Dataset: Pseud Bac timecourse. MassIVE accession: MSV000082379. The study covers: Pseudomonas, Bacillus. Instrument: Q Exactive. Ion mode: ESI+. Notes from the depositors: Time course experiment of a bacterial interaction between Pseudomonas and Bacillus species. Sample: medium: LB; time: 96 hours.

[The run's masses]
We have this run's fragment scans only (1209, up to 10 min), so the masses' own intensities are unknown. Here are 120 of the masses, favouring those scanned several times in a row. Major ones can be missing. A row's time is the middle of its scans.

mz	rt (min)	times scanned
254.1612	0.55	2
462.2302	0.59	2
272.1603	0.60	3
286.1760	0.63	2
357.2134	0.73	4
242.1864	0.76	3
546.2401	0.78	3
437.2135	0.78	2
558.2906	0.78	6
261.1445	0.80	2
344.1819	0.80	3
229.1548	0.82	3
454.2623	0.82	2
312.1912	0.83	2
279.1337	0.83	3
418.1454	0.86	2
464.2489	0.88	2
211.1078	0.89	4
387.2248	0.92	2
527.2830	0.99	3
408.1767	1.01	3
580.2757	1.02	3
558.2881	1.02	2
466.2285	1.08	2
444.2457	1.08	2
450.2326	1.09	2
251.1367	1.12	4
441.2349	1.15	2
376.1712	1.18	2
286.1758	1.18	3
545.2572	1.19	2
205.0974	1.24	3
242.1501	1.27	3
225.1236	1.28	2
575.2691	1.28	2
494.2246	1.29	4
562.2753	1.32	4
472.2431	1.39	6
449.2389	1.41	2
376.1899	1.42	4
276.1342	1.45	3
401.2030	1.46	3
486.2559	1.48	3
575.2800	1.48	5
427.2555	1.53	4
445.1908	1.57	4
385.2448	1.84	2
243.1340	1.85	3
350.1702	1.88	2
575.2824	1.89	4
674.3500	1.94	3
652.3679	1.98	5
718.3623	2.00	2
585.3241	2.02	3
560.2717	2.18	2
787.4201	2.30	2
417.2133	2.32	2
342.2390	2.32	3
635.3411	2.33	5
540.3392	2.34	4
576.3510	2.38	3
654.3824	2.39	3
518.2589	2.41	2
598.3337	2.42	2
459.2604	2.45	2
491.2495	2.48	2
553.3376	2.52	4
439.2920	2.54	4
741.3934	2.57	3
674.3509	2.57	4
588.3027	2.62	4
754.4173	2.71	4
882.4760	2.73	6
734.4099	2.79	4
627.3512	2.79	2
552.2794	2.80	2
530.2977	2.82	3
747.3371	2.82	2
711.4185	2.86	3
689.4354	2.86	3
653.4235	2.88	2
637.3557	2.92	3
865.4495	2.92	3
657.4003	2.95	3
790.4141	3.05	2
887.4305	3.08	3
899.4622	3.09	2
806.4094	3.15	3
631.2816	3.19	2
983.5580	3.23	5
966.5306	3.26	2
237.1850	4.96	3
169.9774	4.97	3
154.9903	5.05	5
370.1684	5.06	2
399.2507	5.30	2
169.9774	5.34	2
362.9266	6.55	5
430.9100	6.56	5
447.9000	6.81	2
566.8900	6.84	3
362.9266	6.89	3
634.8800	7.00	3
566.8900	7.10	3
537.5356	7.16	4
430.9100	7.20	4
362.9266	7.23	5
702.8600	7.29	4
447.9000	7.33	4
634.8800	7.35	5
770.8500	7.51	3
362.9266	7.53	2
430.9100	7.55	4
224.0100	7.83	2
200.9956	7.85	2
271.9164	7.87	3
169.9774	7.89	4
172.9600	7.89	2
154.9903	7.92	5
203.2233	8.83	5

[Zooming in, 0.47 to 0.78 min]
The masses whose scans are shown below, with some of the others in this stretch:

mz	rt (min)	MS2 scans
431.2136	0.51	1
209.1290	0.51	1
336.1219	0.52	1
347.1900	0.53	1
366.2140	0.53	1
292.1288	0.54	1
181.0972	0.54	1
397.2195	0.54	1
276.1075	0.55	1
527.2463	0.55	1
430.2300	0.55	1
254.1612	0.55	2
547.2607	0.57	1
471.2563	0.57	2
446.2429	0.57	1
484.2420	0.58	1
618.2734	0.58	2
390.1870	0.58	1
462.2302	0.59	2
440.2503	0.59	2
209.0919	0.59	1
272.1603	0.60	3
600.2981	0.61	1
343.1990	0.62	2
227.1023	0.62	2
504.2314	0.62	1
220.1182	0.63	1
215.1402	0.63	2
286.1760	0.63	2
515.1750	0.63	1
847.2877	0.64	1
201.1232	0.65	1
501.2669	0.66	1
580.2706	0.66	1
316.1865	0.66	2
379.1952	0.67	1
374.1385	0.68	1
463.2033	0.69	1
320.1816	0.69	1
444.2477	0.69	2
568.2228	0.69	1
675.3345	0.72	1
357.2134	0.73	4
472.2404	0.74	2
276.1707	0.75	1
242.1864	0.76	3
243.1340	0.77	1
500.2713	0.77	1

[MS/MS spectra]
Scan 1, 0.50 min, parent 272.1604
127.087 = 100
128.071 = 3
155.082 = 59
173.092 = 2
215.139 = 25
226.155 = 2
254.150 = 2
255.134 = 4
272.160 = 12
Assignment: Ion formula C12H22N3O4+; adduct and structure open. Likely class: Polypeptides.
Peaks: m/z 272.160 precursor; m/z 255.134 C12H19N2O4+ loss of NH3; m/z 215.139 C10H19N2O3+ loss of C2H3NO; m/z 155.082 C7H11N2O2+; m/z 127.087 C6H11N2O+

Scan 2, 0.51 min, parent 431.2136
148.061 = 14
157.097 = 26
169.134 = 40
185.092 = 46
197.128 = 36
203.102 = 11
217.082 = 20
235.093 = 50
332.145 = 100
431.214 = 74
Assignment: Ion C18H31N4O8+, likely [M+H]+ of C18H30N4O8; structure open. Likely class: Polypeptides.
Candidates for C18H30N4O8 [M+H]+, with the chance of each: 22% CC(C)C(N)C(=O)N1CCCC1C(=O)NC(CO)C(=O)NC(CCC(=O)O)C(=O)O (in silico); 78% something else
Peaks: m/z 431.214 precursor; m/z 332.145 C13H22N3O7+ loss of C5H9NO; m/z 235.093 C8H15N2O6+; m/z 217.082 C8H13N2O5+; m/z 203.102 C8H15N2O4+; m/z 197.128 C10H17N2O2+; m/z 185.092 C8H13N2O3+; m/z 169.134 C9H17N2O+; m/z 157.097 C7H13N2O2+; m/z 148.061 C5H10NO4+

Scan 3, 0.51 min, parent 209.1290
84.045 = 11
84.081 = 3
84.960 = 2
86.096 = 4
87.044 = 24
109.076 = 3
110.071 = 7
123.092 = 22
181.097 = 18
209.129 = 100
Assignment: Ion formula probably C11H17N2O2+.
Peaks: m/z 209.129 precursor; m/z 181.097 C9H13N2O2+ loss of C2H4; m/z 123.092 C7H11N2+ loss of C4H6O2; m/z 109.076 C6H9N2+; m/z 87.044 C4H7O2+; m/z 86.096 C5H12N+; m/z 84.081 C5H10N+; m/z 84.045 C4H6NO+

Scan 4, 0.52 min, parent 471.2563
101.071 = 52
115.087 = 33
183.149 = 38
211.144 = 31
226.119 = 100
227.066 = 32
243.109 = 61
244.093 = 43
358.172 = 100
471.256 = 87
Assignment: Ion C20H35N6O7+, likely [M+H]+ of C20H34N6O7; structure open. Likely class: Polypeptides.
Peaks: m/z 471.256 precursor; m/z 358.172 C14H24N5O6+; m/z 244.093 C9H14N3O5+; m/z 243.109 C9H15N4O4+; m/z 227.066 C9H11N2O5+; m/z 226.119 C10H16N3O3+; m/z 211.144 C11H19N2O2+; m/z 183.149 C10H19N2O+; m/z 115.087 C5H11N2O+; m/z 101.071 C4H9N2O+

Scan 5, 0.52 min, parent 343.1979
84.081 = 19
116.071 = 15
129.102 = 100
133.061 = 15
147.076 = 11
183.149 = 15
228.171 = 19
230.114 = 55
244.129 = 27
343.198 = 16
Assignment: Ion C15H27N4O5+, likely [M+H]+ of C15H26N4O5; structure open.
Peaks: m/z 343.198 precursor; m/z 244.129 C10H18N3O4+ loss of C5H9NO; m/z 230.114 C9H16N3O4+; m/z 228.171 C11H22N3O2+; m/z 183.149 C10H19N2O+; m/z 147.076 C5H11N2O3+; m/z 133.061 C4H9N2O3+; m/z 129.102 C6H13N2O+; m/z 116.071 C5H10NO2+; m/z 84.081 C5H10N+

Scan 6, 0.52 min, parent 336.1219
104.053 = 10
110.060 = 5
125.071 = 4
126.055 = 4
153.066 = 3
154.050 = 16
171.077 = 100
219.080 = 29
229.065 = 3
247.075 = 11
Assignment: Ion C12H22N3O6S+, likely [M+H]+ of C12H21N3O6S; structure open.
Candidates for C12H21N3O6S [M+H]+, with the chance of each: 34% Met-Asp-Ala, CSCCC(N)C(=O)NC(CC(=O)O)C(=O)NC(C)C(=O)O; 12% Asp-Met-Ala, CSCCC(NC(=O)C(N)CC(=O)O)C(=O)NC(C)C(=O)O; 10% Ala-Met-Asp, CSCCC(NC(=O)C(C)N)C(=O)NC(CC(=O)O)C(=O)O; 44% something else
Peaks: m/z 247.075 C9H15N2O4S+ loss of C3H7NO2; m/z 219.080 C8H15N2O3S+; m/z 171.077 C7H11N2O3+; m/z 154.050 C7H8NO3+; m/z 126.055 C6H8NO2+; m/z 110.060 C6H8NO+; m/z 104.053 C4H10NS+

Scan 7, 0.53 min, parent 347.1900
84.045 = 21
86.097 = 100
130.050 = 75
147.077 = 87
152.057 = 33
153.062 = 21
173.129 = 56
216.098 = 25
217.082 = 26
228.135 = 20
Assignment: Fragments with one fitting formula: 173.129 C8H17N2O2+, 147.077 C5H11N2O3+, 130.050 C5H8NO3+, 86.097 C5H12N+, 84.045 C4H6NO+. Commonly read as 86.097 (leucine or isoleucine immonium), 84.045 (glutamate or glutamine fragment), though other structures fit.

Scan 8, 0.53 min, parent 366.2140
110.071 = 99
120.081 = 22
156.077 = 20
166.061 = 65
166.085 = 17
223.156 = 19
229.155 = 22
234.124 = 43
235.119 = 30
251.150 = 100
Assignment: Ion C17H28N5O4+, likely [M+H]+ of C17H27N5O4; structure open.
Candidates for C17H27N5O4 [M+H]+, with the chance of each: 47% CC(C)CC(N)C(=O)NC(Cc1cnc[nH]1)C(=O)N1CCCC1C(=O)O; 11% CCC(C)C(N)C(=O)NC(Cc1cnc[nH]1)C(=O)N1CCCC1C(=O)O; 42% something else
Peaks: m/z 251.150 C12H19N4O2+; m/z 235.119 C11H15N4O2+; m/z 234.124 C12H16N3O2+; m/z 229.155 C11H21N2O3+; m/z 223.156 C11H19N4O+; m/z 166.085 C7H10N4O+•; m/z 166.061 C7H8N3O2+; m/z 156.077 C6H10N3O2+; m/z 120.081 C8H10N+; m/z 110.071 C5H8N3+

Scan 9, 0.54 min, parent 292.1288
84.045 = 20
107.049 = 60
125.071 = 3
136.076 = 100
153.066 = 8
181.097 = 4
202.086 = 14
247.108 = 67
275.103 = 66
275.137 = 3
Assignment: Ion formula C14H18N3O4+; adduct and structure open. Likely class: Carboxylic acids and derivatives.
Candidates for C14H17N3O4 [M+H]+, with the chance of each: 12% NC(=O)CCC1NC(=O)C(Cc2ccc(O)cc2)NC1=O (in silico); 88% something else
Peaks: m/z 275.103 C14H15N2O4+ loss of NH3; m/z 247.108 C13H15N2O3+ loss of CH3NO; m/z 202.086 C12H12NO2+ loss of C2H6N2O2; m/z 153.066 C7H9N2O2+; m/z 136.076 C8H10NO+; m/z 107.049 C7H7O+; m/z 84.045 C4H6NO+

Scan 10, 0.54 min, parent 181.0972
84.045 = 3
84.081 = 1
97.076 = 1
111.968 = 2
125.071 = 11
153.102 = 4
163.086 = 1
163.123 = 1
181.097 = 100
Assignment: Ion formula C9H13N2O2+; adduct and structure open. May be an in-source fragment.
Peaks: m/z 181.097 precursor; m/z 163.086 C9H11N2O+ loss of H2O; m/z 153.102 C8H13N2O+ loss of CO; m/z 125.071 C6H9N2O+ loss of C3H4O; m/z 97.076 C5H9N2+ loss of C4H4O2; m/z 84.081 C5H10N+ loss of C4H3NO2; m/z 84.045 C4H6NO+ loss of C5H7NO

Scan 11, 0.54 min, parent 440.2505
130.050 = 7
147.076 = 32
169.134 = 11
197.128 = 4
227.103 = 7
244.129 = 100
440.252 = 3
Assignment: Ion C20H34N5O6+, likely [M+H]+ of C20H33N5O6; structure open. Likely class: Polypeptides.
Candidates for C20H33N5O6 [M+H]+, with the chance of each: 24% CC(C)C(NC(=O)C1CCCN1)C(=O)N1CCCC1C(=O)NC(CCC(N)=O)C(=O)O (in silico); 76% something else
Peaks: m/z 440.252 precursor; m/z 244.129 C10H18N3O4+; m/z 227.103 C10H15N2O4+; m/z 169.134 C9H17N2O+; m/z 147.076 C5H11N2O3+; m/z 130.050 C5H8NO3+

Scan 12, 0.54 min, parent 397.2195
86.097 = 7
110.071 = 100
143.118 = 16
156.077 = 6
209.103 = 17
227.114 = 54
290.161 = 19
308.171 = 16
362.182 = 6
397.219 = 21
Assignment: Ion C17H29N6O5+, likely [M+H]+ of C17H28N6O5; structure open. Likely class: Polypeptides.
Candidates for C17H28N6O5 [M+H]+, with the chance of each: 12% CC(C)CC(NC(=O)CN)C(=O)NC(Cc1cnc[nH]1)C(=O)NC(C)C(=O)O (in silico); 10% CCC(C)C(NC(=O)CN)C(=O)NC(Cc1cnc[nH]1)C(=O)NC(C)C(=O)O (in silico); 78% something else
Peaks: m/z 397.219 precursor; m/z 362.182 C17H24N5O4+ loss of H2O + NH3; m/z 308.171 C14H22N5O3+ loss of C3H7NO2; m/z 290.161 C14H20N5O2+; m/z 227.114 C9H15N4O3+; m/z 209.103 C9H13N4O2+; m/z 156.077 C6H10N3O2+; m/z 143.118 C7H15N2O+; m/z 110.071 C5H8N3+; m/z 86.097 C5H12N+

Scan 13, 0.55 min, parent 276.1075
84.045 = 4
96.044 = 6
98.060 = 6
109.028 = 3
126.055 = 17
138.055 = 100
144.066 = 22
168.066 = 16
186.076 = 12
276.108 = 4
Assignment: Ion formula C11H18NO7+; adduct and structure open. Likely class: Organooxygen compounds.
Peaks: m/z 276.108 precursor; m/z 186.076 C8H12NO4+ loss of C3H6O3; m/z 168.066 C8H10NO3+; m/z 144.066 C6H10NO3+; m/z 138.055 C7H8NO2+; m/z 126.055 C6H8NO2+; m/z 98.060 C5H8NO+; m/z 96.044 C5H6NO+

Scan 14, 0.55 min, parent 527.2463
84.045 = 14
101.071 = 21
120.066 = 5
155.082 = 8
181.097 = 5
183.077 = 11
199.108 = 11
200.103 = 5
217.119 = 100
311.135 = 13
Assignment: Ion C22H35N6O9+, likely [M+H]+ of C22H34N6O9; structure open. Likely class: Polypeptides.
Candidates for C22H34N6O9 [M+H]+, with the chance of each: 18% CC(NC(=O)C1CCC(=O)N1)C(=O)NC(CCC(N)=O)C(=O)N1CCCC1C(=O)NC(C(=O)O)C(C)O (in silico); 82% something else
Peaks: m/z 217.119 C9H17N2O4+; m/z 200.103 C8H14N3O3+; m/z 199.108 C9H15N2O3+; m/z 183.077 C8H11N2O3+; m/z 181.097 C9H13N2O2+; m/z 155.082 C7H11N2O2+; m/z 120.066 C4H10NO3+; m/z 101.071 C4H9N2O+; m/z 84.045 C4H6NO+

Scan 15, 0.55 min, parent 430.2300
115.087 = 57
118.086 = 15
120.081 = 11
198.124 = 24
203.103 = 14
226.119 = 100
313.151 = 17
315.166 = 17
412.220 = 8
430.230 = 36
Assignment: Ion C18H32N5O7+, likely [M+H]+ of C18H31N5O7; structure open.
Candidates for C18H31N5O7 [M+H]+, with the chance of each: 18% CC(C)C(NC(=O)C(CO)NC(=O)C(CCC(N)=O)NC(=O)C1CCCN1)C(=O)O (in silico); 82% something else
Peaks: m/z 430.230 precursor; m/z 412.220 C18H30N5O6+ loss of H2O; m/z 315.166 C13H23N4O5+; m/z 313.151 C13H21N4O5+; m/z 226.119 C10H16N3O3+; m/z 203.103 C8H15N2O4+; m/z 198.124 C9H16N3O2+; m/z 120.081 C8H10N+; m/z 118.086 C5H12NO2+; m/z 115.087 C5H11N2O+

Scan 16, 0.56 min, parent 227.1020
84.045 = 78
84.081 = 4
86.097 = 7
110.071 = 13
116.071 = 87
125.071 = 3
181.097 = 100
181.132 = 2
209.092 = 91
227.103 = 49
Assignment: Ion formula C10H15N2O4+; adduct and structure open. Likely class: Carboxylic acids and derivatives. May be an in-source fragment.
Peaks: m/z 227.103 precursor; m/z 209.092 C10H13N2O3+ loss of H2O; m/z 181.097 C9H13N2O2+ loss of CH2O2; m/z 116.071 C5H10NO2+; m/z 86.097 C5H12N+; m/z 84.045 C4H6NO+

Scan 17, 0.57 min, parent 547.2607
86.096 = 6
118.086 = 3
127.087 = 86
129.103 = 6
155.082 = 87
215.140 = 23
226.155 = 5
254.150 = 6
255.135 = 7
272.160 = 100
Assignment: Ion formula probably C23H39N4O11+.
Candidates for C23H38N4O11 [M+H]+, with the chance of each: 11% CC(C)C(N)C(=O)NCC(=O)N1CCCC1C(=O)NC(C(=O)OC1OC(C(=O)O)C(O)C(O)C1O)C(C)C (in silico); 89% something else
Peaks: m/z 272.160 C12H22N3O4+; m/z 255.135 C12H19N2O4+; m/z 254.150 C12H20N3O3+; m/z 226.155 C11H20N3O2+; m/z 215.140 C10H19N2O3+; m/z 155.082 C7H11N2O2+; m/z 129.103 C6H13N2O+; m/z 127.087 C6H11N2O+; m/z 86.096 C5H12N+

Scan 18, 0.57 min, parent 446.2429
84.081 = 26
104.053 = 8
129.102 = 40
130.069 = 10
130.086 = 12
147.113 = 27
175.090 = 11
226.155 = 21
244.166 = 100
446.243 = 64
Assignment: Ion C19H36N5O5S+, likely [M+H]+ of C19H35N5O5S; structure open. Likely class: Polypeptides.
Candidates for C19H35N5O5S [M+H]+, with the chance of each: 23% CSCCC(N)C(=O)NC(C)C(=O)N1CCCC1C(=O)NC(CCCCN)C(=O)O (in silico); 77% something else
Peaks: m/z 446.243 precursor; m/z 244.166 C11H22N3O3+; m/z 226.155 C11H20N3O2+; m/z 175.090 C7H15N2OS+; m/z 147.113 C6H15N2O2+; m/z 130.086 C6H12NO2+; m/z 130.069 C6H12NS+; m/z 129.102 C6H13N2O+; m/z 104.053 C4H10NS+; m/z 84.081 C5H10N+

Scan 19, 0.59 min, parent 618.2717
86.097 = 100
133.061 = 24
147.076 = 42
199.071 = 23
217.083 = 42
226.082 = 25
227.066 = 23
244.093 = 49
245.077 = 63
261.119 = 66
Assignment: Ion C24H40N7O12+, likely [M+H]+ of C24H39N7O12; structure open. Likely class: Polypeptides.
Peaks: m/z 261.119 C9H17N4O5+; m/z 245.077 C9H13N2O6+; m/z 244.093 C9H14N3O5+; m/z 227.066 C9H11N2O5+; m/z 226.082 C9H12N3O4+; m/z 199.071 C8H11N2O4+; m/z 147.076 C5H11N2O3+; m/z 133.061 C4H9N2O3+; m/z 86.097 C5H12N+

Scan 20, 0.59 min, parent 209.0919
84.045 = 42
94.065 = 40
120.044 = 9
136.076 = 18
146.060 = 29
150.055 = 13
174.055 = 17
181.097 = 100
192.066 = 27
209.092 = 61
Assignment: Ion formula C10H13N2O3+; adduct and structure open.
Peaks: m/z 209.092 precursor; m/z 192.066 C10H10NO3+ loss of NH3; m/z 181.097 C9H13N2O2+ loss of CO; m/z 174.055 C10H8NO2+ loss of H2O + NH3; m/z 150.055 C8H8NO2+ loss of C2H5NO; m/z 146.060 C9H8NO+ loss of CH5NO2; m/z 136.076 C8H10NO+ loss of C2H3NO2; m/z 120.044 C7H6NO+ loss of C3H7NO2; m/z 94.065 C6H8N+; m/z 84.045 C4H6NO+

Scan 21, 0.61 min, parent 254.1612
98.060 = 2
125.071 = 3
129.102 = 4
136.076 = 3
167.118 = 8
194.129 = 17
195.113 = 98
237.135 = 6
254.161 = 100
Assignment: Ion formula C11H20N5O2+; adduct and structure open. Likely class: Carboxylic acids and derivatives.
Peaks: m/z 254.161 precursor; m/z 237.135 C11H17N4O2+ loss of NH3; m/z 195.113 C10H15N2O2+ loss of CH5N3; m/z 194.129 C10H16N3O+ loss of CH4N2O; m/z 167.118 C9H15N2O+ loss of C2H5N3O; m/z 129.102 C6H13N2O+

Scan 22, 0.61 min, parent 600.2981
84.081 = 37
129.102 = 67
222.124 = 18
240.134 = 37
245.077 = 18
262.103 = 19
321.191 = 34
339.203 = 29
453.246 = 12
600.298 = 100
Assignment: Ion C25H42N7O10+, likely [M+H]+ of C25H41N7O10; structure open. Likely class: Peptidomimetics.
Candidates for C25H41N7O10 [M+H]+, with the chance of each: 18% CC(C)C(NC(=O)C(CCCCN)NC(=O)C1CCC(=O)N1)C(=O)NC(CC(N)=O)C(=O)NC(CCC(=O)O)C(=O)O (in silico); 82% something else
Peaks: m/z 600.298 precursor; m/z 339.203 C16H27N4O4+; m/z 262.103 C9H16N3O6+; m/z 240.134 C11H18N3O3+; m/z 222.124 C11H16N3O2+; m/z 129.102 C6H13N2O+; m/z 84.081 C5H10N+

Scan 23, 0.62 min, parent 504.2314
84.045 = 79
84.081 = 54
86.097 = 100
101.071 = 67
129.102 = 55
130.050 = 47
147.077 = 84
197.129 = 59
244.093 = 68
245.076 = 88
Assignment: Ion C20H34N5O10+, likely [M+H]+ of C20H33N5O10; structure open. Likely class: Polypeptides.
Candidates for C20H33N5O10 [M+H]+, with the chance of each: 12% CC(C)CC(NC(=O)C(N)CCC(=O)O)C(=O)NC(CCC(N)=O)C(=O)NC(CC(=O)O)C(=O)O (in silico); 88% something else
Peaks: m/z 245.076 C9H13N2O6+; m/z 244.093 C9H14N3O5+; m/z 197.129 C10H17N2O2+; m/z 147.077 C5H11N2O3+; m/z 130.050 C5H8NO3+; m/z 129.102 C6H13N2O+; m/z 101.071 C4H9N2O+; m/z 86.097 C5H12N+; m/z 84.081 C5H10N+; m/z 84.045 C4H6NO+

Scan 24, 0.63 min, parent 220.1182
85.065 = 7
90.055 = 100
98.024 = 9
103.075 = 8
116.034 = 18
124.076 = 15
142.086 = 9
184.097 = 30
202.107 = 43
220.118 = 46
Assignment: Level 2: pantothenic acid | C9H17NO5 | [M+H]+ | C(=O)(NCCC(=O)O)C(O)C(C)(C)CO. (Organooxygen compounds).
Peaks: m/z 220.118 precursor; m/z 202.107 C9H16NO4+ loss of H2O; m/z 184.097 C9H14NO3+ loss of 2 H2O; m/z 142.086 C7H12NO2+ loss of C2H6O3; m/z 124.076 C7H10NO+; m/z 116.034 C4H6NO3+ (piece *C(=O)NCCC(=O)O); m/z 103.075 C5H11O2+ (piece *C(O)C(C)(C)CO); m/z 98.024 C4H4NO2+; m/z 90.055 C3H8NO2+; m/z 85.065 C5H9O+

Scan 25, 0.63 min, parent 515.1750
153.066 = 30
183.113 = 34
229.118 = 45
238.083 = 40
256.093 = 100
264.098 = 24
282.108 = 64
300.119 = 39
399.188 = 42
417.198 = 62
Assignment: Ion C17H32N4O12P+, likely [M+H]+ of C17H31N4O12P; structure open.
Peaks: m/z 417.198 C17H29N4O8+ loss of H3PO4; m/z 300.119 C12H18N3O6+; m/z 282.108 C12H16N3O5+; m/z 264.098 C12H14N3O4+; m/z 256.093 C10H14N3O5+; m/z 238.083 C10H12N3O4+; m/z 229.118 C10H17N2O4+; m/z 183.113 C9H15N2O2+; m/z 153.066 C7H9N2O2+

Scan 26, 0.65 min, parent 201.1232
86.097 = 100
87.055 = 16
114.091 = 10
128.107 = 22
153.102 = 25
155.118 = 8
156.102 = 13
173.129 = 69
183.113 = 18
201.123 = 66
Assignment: Ion formula C9H17N2O3+; adduct and structure open. Likely class: Carboxylic acids and derivatives.
Peaks: m/z 201.123 precursor; m/z 183.113 C9H15N2O2+ loss of H2O; m/z 173.129 C8H17N2O2+ loss of CO; m/z 156.102 C8H14NO2+ loss of CH3NO; m/z 155.118 C8H15N2O+ loss of CH2O2; m/z 153.102 C8H13N2O+ loss of CH4O2; m/z 128.107 C7H14NO+ loss of C2H3NO2; m/z 114.091 C6H12NO+ loss of C3H5NO2; m/z 87.055 C3H7N2O+; m/z 86.097 C5H12N+

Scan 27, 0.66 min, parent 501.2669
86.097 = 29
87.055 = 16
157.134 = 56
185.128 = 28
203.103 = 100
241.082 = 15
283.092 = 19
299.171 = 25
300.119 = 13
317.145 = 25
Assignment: Ion C21H37N6O8+, likely [M+H]+ of C21H36N6O8; structure open. Likely class: Polypeptides.
Peaks: m/z 317.145 C12H21N4O6+; m/z 300.119 C12H18N3O6+; m/z 283.092 C12H15N2O6+; m/z 241.082 C10H13N2O5+; m/z 203.103 C8H15N2O4+; m/z 185.128 C9H17N2O2+; m/z 157.134 C8H17N2O+; m/z 87.055 C3H7N2O+; m/z 86.097 C5H12N+

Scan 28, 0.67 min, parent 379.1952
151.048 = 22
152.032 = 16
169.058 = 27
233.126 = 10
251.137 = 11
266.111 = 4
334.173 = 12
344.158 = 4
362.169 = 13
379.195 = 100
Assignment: Ion C16H28N4NaO5+, likely [M+Na]+ of C16H28N4O5; structure open.
Peaks: m/z 379.195 precursor; m/z 362.169 C16H25N3NaO5+ loss of NH3; m/z 334.173 C15H25N3NaO4+ loss of CH3NO; m/z 266.111 C10H17N3NaO4+; m/z 251.137 C11H20N2NaO3+; m/z 233.126 C11H18N2NaO2+; m/z 169.058 C5H10N2NaO3+; m/z 152.032 C5H7NNaO3+; m/z 151.048 C5H8N2NaO2+

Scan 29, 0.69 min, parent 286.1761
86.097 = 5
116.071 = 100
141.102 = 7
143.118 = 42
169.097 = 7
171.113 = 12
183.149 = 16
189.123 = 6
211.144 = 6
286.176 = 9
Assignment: Ion C13H24N3O4+, likely [M+H]+ of C13H23N3O4; structure open. Likely class: Carboxylic acids and derivatives.
Candidates for C13H23N3O4 [M+H]+, with the chance of each: 14% Gly-Leu-Pro, CC(C)CC(NC(=O)CN)C(=O)N1CCCC1C(=O)O; 9% Ala-Val-Pro, CC(N)C(=O)NC(C(=O)N1CCCC1C(=O)O)C(C)C; 6% Gly-Ile-Pro, CCC(C)C(NC(=O)CN)C(=O)N1CCCC1C(=O)O; 6% CC(C)CC(N)C(=O)NCC(=O)N1CCCC1C(=O)O; 3% Val-Ala-Pro, CC(NC(=O)C(N)C(C)C)C(=O)N1CCCC1C(=O)O; 62% something else
Peaks: m/z 286.176 precursor; m/z 211.144 C11H19N2O2+ loss of C2H5NO2; m/z 189.123 C8H17N2O3+ loss of C5H7NO; m/z 183.149 C10H19N2O+; m/z 171.113 C8H15N2O2+; m/z 169.097 C8H13N2O2+; m/z 143.118 C7H15N2O+; m/z 141.102 C7H13N2O+; m/z 116.071 C5H10NO2+; m/z 86.097 C5H12N+

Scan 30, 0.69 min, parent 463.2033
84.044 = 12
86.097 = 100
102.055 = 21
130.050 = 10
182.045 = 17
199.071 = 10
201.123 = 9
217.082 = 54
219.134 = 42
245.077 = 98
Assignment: Ion C18H31N4O10+, likely [M+H]+ of C18H30N4O10; structure open. Likely class: Polypeptides.
Candidates for C18H30N4O10 [M+H]+, with the chance of each: 6% CC(C)CC(NC(=O)C(CCC(=O)O)NC(=O)C(N)CC(=O)O)C(=O)NC(CO)C(=O)O (in silico); 4% CCC(C)C(NC(=O)C(CCC(=O)O)NC(=O)C(N)CC(=O)O)C(=O)NC(CO)C(=O)O (in silico); 90% something else
Peaks: m/z 245.077 C9H13N2O6+; m/z 219.134 C9H19N2O4+; m/z 217.082 C8H13N2O5+; m/z 201.123 C9H17N2O3+; m/z 199.071 C8H11N2O4+; m/z 182.045 C8H8NO4+; m/z 130.050 C5H8NO3+; m/z 102.055 C4H8NO2+; m/z 86.097 C5H12N+; m/z 84.044 C4H6NO+

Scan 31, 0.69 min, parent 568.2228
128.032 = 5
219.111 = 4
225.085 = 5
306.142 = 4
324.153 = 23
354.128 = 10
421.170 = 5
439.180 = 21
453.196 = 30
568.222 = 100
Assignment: Ion C22H35N5NaO11+, likely [M+Na]+ of C22H35N5O11; structure open. Likely class: Polypeptides.
Candidates for C22H35N5O11 [M+Na]+, with the chance of each: 12% CC(C)C(NC(=O)C(N)CC(=O)O)C(=O)N1CCCC1C(=O)NC(CO)C(=O)NC(CCC(=O)O)C(=O)O (in silico); 88% something else
Peaks: m/z 568.222 precursor; m/z 453.196 C18H30N4NaO8+; m/z 439.180 C17H28N4NaO8+; m/z 354.128 C13H21N3NaO7+; m/z 225.085 C8H14N2NaO4+; m/z 219.111 C10H16N2NaO2+; m/z 128.032 C3H7NNaO3+

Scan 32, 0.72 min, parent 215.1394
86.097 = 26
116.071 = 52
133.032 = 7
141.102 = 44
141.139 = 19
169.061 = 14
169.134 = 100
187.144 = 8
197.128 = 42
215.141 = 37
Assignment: Ion formula C10H19N2O3+; adduct and structure open. May be an in-source fragment.
Peaks: m/z 215.141 precursor; m/z 197.128 C10H17N2O2+ loss of H2O; m/z 187.144 C9H19N2O2+ loss of CO; m/z 169.134 C9H17N2O+ loss of CH2O2; m/z 141.139 C8H17N2+ loss of C2H2O3; m/z 141.102 C7H13N2O+ loss of C3H6O2; m/z 116.071 C5H10NO2+ loss of C5H9NO; m/z 86.097 C5H12N+

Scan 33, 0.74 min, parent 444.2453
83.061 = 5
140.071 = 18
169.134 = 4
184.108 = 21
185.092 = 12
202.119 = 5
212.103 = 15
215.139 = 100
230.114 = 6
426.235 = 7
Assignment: Ion C19H34N5O7+, likely [M+H]+ of C19H33N5O7; structure open.
Candidates for C19H33N5O7 [M+H]+, with the chance of each: 18% CC(C)C(NC(=O)C1CCCN1C(=O)C(NC(=O)C(N)CCC(N)=O)C(C)O)C(=O)O (in silico); 82% something else
Peaks: m/z 426.235 C19H32N5O6+ loss of H2O; m/z 230.114 C9H16N3O4+; m/z 215.139 C10H19N2O3+; m/z 212.103 C9H14N3O3+; m/z 202.119 C8H16N3O3+; m/z 185.092 C8H13N2O3+; m/z 184.108 C8H14N3O2+; m/z 169.134 C9H17N2O+; m/z 140.071 C7H10NO2+; m/z 83.061 C4H7N2+

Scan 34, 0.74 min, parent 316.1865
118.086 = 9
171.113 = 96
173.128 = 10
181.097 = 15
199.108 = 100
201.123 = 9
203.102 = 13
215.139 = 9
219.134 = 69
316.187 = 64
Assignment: Ion C14H26N3O5+, likely [M+H]+ of C14H25N3O5; structure open. Likely class: Carboxylic acids and derivatives.
Candidates for C14H25N3O5 [M+H]+, with the chance of each: 45% Pro-Thr-Val, CC(C)C(NC(=O)C(NC(=O)C1CCCN1)C(C)O)C(=O)O; 55% something else
Peaks: m/z 316.187 precursor; m/z 219.134 C9H19N2O4+ loss of C5H7NO; m/z 215.139 C10H19N2O3+; m/z 203.102 C8H15N2O4+; m/z 201.123 C9H17N2O3+; m/z 199.108 C9H15N2O3+; m/z 181.097 C9H13N2O2+; m/z 173.128 C8H17N2O2+; m/z 171.113 C8H15N2O2+; m/z 118.086 C5H12NO2+

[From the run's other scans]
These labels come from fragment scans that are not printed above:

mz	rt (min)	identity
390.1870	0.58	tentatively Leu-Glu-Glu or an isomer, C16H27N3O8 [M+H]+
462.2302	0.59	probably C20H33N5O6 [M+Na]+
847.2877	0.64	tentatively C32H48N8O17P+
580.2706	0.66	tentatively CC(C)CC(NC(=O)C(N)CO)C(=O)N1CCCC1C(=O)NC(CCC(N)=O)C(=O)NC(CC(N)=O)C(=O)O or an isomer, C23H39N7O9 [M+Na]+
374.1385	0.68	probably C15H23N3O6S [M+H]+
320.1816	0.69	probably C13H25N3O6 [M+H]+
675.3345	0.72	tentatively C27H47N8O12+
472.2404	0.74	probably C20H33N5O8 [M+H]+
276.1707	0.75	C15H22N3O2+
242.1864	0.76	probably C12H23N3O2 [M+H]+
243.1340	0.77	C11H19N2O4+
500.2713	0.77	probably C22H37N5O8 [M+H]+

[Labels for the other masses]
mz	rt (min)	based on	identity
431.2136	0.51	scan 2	probably C18H30N4O8 [M+H]+
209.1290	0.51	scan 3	tentatively C11H17N2O2+
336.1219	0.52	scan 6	probably C12H21N3O6S [M+H]+
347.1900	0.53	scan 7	unassigned
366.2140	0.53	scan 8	probably C17H27N5O4 [M+H]+
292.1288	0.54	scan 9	C14H18N3O4+
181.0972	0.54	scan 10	C9H13N2O2+
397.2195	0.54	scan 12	probably C17H28N6O5 [M+H]+
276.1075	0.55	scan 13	C11H18NO7+
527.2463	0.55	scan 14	probably C22H34N6O9 [M+H]+
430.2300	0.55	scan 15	probably C18H31N5O7 [M+H]+
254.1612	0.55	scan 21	C11H20N5O2+
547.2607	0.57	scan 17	tentatively C23H39N4O11+
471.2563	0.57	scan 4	probably C20H34N6O7 [M+H]+
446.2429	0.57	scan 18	probably C19H35N5O5S [M+H]+
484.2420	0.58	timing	probably [M+H-NH3]+ of the molecule that gives 501.2669 (C21H36N6O8)
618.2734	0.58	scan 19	probably C24H39N7O12 [M+H]+
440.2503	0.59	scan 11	probably C20H33N5O6 [M+H]+
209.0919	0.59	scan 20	C10H13N2O3+
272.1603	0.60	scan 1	C12H22N3O4+
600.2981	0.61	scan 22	probably C25H41N7O10 [M+H]+
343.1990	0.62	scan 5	probably C15H26N4O5 [M+H]+
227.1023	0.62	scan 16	C10H15N2O4+
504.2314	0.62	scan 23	probably C20H33N5O10 [M+H]+
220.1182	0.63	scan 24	putatively pantothenic acid, C9H17NO5 [M+H]+
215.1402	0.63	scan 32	C10H19N2O3+
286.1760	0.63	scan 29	probably C13H23N3O4 [M+H]+
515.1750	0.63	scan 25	probably C17H31N4O12P [M+H]+
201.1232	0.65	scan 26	C9H17N2O3+
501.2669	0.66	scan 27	probably C21H36N6O8 [M+H]+
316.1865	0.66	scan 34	probably C14H25N3O5 [M+H]+
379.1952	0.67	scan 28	probably C16H28N4O5 [M+Na]+
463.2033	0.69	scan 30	probably C18H30N4O10 [M+H]+
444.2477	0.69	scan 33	probably C19H33N5O7 [M+H]+
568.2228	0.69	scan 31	probably C22H35N5O11 [M+Na]+
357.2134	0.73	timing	probably [M+H]+ of the molecule that gives 379.1952 (C16H28N4O5)

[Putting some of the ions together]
- At 0.66 min, 2 masses probably come from one molecule, C21H36N6O8: 501.2669 [M+H]+ and 484.2420 [M+H-NH3]+.
- At 0.67 min, 2 masses probably come from one molecule, C16H28N4O5: 379.1952 [M+Na]+ and 357.2134 [M+H]+.